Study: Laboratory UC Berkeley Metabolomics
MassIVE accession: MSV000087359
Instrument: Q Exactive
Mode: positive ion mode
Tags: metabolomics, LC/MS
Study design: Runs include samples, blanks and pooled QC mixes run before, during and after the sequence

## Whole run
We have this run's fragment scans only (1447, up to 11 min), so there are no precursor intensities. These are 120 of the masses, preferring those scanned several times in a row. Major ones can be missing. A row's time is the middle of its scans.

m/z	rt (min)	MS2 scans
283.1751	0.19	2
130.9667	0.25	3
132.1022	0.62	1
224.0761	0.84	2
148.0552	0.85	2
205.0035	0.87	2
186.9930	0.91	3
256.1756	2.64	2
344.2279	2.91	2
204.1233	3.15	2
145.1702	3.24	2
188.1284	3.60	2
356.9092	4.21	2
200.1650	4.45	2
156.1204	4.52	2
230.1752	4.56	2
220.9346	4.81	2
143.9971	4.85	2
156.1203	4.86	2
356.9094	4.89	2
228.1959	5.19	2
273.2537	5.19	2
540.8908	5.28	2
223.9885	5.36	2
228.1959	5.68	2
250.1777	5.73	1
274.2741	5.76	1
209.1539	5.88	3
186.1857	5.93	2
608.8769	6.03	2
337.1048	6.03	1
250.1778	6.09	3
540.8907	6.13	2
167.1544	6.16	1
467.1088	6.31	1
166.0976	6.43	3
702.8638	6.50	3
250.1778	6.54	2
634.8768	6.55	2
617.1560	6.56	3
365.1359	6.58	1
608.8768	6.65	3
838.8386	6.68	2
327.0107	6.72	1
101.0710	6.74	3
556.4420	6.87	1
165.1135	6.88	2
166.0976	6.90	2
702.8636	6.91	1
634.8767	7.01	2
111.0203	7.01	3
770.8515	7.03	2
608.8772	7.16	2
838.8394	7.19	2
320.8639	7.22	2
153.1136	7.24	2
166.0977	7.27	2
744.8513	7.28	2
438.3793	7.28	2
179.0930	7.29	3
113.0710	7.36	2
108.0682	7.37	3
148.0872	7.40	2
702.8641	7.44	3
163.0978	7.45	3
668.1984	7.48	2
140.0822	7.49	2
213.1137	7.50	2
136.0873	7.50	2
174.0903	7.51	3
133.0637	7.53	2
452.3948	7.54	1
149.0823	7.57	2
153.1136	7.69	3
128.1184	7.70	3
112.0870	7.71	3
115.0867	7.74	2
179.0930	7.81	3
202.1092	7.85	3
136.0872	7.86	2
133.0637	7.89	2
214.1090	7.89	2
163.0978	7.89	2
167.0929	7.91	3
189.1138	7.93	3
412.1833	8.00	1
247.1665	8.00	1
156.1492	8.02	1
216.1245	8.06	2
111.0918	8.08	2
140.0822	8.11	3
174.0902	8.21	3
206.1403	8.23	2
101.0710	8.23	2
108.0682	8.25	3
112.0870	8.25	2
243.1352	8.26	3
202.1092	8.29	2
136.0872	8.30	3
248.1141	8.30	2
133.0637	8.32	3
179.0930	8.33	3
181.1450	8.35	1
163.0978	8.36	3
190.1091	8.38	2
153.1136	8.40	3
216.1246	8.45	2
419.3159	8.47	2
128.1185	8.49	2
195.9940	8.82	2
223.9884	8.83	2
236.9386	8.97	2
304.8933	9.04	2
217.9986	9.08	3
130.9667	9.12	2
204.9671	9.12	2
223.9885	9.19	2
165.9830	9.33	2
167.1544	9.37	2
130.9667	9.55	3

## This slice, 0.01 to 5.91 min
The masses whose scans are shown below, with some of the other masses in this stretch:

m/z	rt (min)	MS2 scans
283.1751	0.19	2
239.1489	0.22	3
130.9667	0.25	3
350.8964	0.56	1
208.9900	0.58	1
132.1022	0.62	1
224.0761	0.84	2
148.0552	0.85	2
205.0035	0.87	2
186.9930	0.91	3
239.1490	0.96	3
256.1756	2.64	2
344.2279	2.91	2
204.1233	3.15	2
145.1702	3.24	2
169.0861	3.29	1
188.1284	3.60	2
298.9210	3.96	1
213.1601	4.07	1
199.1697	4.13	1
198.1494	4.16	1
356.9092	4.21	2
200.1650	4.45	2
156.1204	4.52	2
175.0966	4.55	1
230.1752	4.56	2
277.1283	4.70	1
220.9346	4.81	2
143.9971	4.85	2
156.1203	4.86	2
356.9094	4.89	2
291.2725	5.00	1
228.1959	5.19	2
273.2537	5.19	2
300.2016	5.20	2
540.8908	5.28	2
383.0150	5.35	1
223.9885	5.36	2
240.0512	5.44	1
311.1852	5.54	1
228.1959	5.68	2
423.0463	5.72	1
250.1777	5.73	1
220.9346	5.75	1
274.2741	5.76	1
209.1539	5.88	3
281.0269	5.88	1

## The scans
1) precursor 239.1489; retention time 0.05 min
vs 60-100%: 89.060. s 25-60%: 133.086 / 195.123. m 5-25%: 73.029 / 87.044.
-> The ion is C10H23O6+. Estimated probability 1.00. Likely class: Organooxygen compounds. May be an in-source fragment.

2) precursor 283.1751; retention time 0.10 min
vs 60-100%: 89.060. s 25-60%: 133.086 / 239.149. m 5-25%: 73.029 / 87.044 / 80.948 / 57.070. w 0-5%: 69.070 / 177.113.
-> Assigned product ions: 239.149 C10H23O6+, 133.086 C6H13O3+, 89.060 C4H9O2+. Formula C12H26O7, ion [M+H]+. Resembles Hexaethylene glycol (OCCOCCOCCOCCOCCOCCO) but not peak for peak; possibly an isomer. Belongs to Organooxygen compounds.

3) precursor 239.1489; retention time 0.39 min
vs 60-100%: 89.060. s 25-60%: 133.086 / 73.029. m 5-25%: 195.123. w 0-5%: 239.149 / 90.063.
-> The ion is C10H23O6+. Estimated probability 1.00. Likely class: Organooxygen compounds.

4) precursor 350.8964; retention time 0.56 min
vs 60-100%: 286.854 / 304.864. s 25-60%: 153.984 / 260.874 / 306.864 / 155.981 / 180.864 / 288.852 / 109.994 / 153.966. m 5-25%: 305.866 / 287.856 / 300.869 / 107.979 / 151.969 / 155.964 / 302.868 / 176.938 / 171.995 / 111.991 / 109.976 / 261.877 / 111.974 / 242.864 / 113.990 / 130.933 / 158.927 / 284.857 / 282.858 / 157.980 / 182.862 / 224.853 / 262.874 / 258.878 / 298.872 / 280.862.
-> Reads as inorganic or metal-containing ion. Estimated probability 0.65.

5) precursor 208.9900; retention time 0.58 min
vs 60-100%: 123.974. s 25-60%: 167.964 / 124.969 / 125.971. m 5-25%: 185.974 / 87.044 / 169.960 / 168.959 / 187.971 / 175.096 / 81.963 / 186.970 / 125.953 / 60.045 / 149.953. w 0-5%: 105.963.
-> Reads as inorganic or metal-containing ion. Estimated probability 0.65.

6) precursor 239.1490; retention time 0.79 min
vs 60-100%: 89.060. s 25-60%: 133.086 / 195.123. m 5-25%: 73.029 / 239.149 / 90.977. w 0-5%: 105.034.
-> The ion is C10H23O6+. Estimated probability 1.00. Likely class: Organooxygen compounds. May be an in-source fragment.

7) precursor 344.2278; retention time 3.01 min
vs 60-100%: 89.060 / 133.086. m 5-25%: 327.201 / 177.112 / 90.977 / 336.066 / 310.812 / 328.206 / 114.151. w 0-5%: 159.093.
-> Best structure, with high confidence: heptaethylene glycol, OCCOCCOCCOCCOCCOCCOCCO (C14H30O8, [M+NH4]+). Estimated probability 0.94. Likely class: Organooxygen compounds.
Chance of each structure for C14H30O8 [M+NH4]+:
  heptaethylene glycol, OCCOCCOCCOCCOCCOCCOCCO, p=0.94
  other, p=0.06

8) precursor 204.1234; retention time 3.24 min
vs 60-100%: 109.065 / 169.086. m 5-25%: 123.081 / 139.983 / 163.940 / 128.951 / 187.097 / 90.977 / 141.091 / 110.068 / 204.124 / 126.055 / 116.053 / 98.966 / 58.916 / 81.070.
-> Fragment formulas: 169.086 C9H13O3+, 109.065 C7H9O+. Likely formula C9H14O4 ([M+NH4]+, ion C9H18NO4+). Estimated probability 0.97.
Chance of each structure for C9H14O4 [M+NH4]+:
  1,1-Cyclopentanediacetic acid, O=C(O)CC1(CC(=O)O)CCCC1, p=0.35
  other, p=0.65

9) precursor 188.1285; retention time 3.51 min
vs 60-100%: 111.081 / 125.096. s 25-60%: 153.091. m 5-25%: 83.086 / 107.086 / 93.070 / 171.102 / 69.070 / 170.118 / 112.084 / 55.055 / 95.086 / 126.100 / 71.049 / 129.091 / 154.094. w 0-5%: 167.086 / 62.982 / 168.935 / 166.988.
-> The ion is C9H18NO3+. Estimated probability 1.00. Likely class: Lactones.

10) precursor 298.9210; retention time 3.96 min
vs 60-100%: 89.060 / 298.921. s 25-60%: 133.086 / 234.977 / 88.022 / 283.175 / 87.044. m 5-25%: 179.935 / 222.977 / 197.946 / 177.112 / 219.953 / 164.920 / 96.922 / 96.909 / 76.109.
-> By mass alone: 89.060 C4H9O2+, 87.044 C4H7O2+.

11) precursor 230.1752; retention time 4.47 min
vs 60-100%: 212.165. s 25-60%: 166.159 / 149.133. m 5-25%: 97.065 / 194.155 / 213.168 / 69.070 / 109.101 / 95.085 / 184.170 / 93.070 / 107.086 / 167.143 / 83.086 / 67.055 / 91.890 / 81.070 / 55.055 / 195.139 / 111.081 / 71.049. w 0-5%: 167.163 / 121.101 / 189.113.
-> Assigned ions: 212.165 C12H22NO2+, 194.155 C12H20NO+, 166.159 C11H20N+, 149.133 C11H17+, 97.065 C6H9O+, 69.070 C5H9+. Likely formula C12H23NO3 ([M+H]+, ion C12H24NO3+). Estimated probability 0.95. Likely class: Fatty Acyls.
Chance of each structure for C12H23NO3 [M+H]+:
  12-amino-12-oxododecanoic acid, NC(=O)CCCCCCCCCCC(=O)O (in silico), p=0.21
  other, p=0.79

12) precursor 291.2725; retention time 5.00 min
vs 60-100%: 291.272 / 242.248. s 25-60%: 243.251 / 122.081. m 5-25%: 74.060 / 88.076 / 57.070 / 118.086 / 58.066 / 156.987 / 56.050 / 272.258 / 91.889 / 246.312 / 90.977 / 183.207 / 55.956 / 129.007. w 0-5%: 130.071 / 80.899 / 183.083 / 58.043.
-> Likely formula C16H35NO3 ([M+H]+, ion C16H36NO3+). Estimated probability 0.81. Likely class: Organonitrogen compounds. The selected precursor is its M+1 isotope peak.

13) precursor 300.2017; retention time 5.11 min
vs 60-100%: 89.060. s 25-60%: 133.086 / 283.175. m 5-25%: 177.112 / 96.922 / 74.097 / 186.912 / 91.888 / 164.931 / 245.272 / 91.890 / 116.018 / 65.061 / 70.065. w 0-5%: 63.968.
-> Assigned ions: 283.175 C12H27O7+, 133.086 C6H13O3+, 89.060 C4H9O2+. Best structure, with high confidence: Hexaethylene glycol, OCCOCCOCCOCCOCCOCCO (C12H26O7, [M+NH4]+). Estimated probability 0.94. Likely class: Organooxygen compounds.
Chance of each structure for C12H26O7 [M+NH4]+:
  Hexaethylene glycol, OCCOCCOCCOCCOCCOCCO, p=0.94
  other, p=0.06

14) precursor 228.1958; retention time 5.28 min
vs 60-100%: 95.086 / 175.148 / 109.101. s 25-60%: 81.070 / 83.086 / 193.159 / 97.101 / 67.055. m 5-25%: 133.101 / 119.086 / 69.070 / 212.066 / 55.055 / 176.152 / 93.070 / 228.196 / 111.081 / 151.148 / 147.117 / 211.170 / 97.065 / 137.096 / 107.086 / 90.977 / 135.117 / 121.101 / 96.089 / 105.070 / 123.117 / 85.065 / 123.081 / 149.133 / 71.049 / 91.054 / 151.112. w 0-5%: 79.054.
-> Assigned ions: 193.159 C13H21O+, 175.148 C13H19+, 109.101 C8H13+, 95.086 C7H11+, 83.086 C6H11+, 81.070 C6H9+. The ion is C13H26NO2+. Estimated probability 1.00. Likely class: Fatty Acyls.

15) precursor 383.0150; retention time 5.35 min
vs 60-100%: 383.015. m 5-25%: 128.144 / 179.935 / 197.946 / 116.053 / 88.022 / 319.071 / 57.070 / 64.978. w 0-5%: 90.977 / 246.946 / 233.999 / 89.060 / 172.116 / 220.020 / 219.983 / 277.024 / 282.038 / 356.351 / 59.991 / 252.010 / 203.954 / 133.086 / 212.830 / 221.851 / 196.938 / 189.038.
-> Precursor loses C8H13NO5 to 179.935. By mass alone: 133.086 C6H13O3+, 128.144 C8H18N+, 89.060 C4H9O2+, 57.070 C4H9+.

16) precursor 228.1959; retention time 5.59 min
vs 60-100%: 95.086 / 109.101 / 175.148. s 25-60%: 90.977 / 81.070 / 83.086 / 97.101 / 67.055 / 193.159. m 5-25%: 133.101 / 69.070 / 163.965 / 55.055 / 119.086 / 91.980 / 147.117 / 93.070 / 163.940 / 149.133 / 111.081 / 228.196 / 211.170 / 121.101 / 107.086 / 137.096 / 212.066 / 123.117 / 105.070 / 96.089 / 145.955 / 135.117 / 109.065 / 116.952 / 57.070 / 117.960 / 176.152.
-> Assigned ions: 175.148 C13H19+, 109.101 C8H13+, 95.086 C7H11+, 81.070 C6H9+. The ion is C13H26NO2+. Estimated probability 1.00.

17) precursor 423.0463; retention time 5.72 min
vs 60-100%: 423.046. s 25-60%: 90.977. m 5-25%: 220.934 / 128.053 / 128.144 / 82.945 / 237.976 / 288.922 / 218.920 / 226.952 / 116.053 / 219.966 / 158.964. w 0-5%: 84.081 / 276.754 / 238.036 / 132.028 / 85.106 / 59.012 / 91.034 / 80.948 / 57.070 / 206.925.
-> Reads as inorganic or metal-containing ion. Estimated probability 0.65.

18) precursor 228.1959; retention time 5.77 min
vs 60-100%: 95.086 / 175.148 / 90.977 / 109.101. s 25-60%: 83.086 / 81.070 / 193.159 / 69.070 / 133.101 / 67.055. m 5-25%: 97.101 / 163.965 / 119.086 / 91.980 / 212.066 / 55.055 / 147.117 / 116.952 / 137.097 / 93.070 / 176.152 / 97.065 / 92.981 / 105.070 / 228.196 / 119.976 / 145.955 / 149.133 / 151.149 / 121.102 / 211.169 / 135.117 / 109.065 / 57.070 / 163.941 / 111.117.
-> Fragment formulas: 175.148 C13H19+, 109.101 C8H13+, 95.086 C7H11+. The ion is C13H26NO2+. Estimated probability 1.00.

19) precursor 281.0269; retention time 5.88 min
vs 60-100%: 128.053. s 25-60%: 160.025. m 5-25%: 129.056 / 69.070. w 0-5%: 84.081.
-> By mass alone: 69.070 C5H9+. Ranked ion formulas (unconfirmed): C8H13N2O5S2+ 0.14.

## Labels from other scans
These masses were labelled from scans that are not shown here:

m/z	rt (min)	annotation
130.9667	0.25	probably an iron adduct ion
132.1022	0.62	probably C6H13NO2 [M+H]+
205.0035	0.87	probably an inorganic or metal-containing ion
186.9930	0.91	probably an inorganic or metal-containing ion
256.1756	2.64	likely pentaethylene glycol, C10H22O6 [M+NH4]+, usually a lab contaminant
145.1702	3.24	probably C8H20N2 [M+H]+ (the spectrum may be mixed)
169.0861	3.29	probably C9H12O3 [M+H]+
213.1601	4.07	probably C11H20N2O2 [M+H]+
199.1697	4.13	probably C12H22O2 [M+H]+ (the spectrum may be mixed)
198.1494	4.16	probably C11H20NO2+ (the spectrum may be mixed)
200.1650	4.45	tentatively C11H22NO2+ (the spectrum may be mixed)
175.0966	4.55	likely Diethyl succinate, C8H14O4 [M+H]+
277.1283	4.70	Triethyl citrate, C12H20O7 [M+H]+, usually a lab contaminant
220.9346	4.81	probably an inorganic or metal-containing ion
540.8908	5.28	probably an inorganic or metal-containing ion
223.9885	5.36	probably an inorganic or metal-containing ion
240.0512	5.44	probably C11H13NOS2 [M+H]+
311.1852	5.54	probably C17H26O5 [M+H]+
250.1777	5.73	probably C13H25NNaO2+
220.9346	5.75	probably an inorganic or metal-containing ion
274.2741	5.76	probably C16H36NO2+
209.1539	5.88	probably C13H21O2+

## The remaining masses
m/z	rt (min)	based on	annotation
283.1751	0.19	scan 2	tentatively Hexaethylene glycol or an isomer, C12H26O7 [M+H]+, usually a lab contaminant
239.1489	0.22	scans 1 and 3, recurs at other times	C10H23O6+ (perhaps background, or a peak's tail)
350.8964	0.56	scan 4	probably an inorganic or metal-containing ion
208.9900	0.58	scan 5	probably an inorganic or metal-containing ion
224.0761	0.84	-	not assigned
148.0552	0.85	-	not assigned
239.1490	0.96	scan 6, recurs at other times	C10H23O6+ (perhaps background, or a peak's tail)
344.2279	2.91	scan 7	heptaethylene glycol, C14H30O8 [M+NH4]+, usually a lab contaminant
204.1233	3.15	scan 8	probably C9H14O4 [M+NH4]+
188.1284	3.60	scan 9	C9H18NO3+
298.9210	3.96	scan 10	not assigned
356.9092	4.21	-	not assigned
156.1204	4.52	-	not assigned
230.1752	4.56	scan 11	probably C12H23NO3 [M+H]+
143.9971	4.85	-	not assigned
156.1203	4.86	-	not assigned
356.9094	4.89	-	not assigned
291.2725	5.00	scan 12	perhaps an isotope peak of C16H36NO3+
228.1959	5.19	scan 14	C13H26NO2+
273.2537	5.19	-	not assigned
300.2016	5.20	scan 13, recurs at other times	Hexaethylene glycol, C12H26O7 [M+NH4]+, usually a lab contaminant (perhaps background, or a peak's tail)
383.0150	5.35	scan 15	not assigned
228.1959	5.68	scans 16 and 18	C13H26NO2+
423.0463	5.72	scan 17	probably an inorganic or metal-containing ion
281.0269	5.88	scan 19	not assigned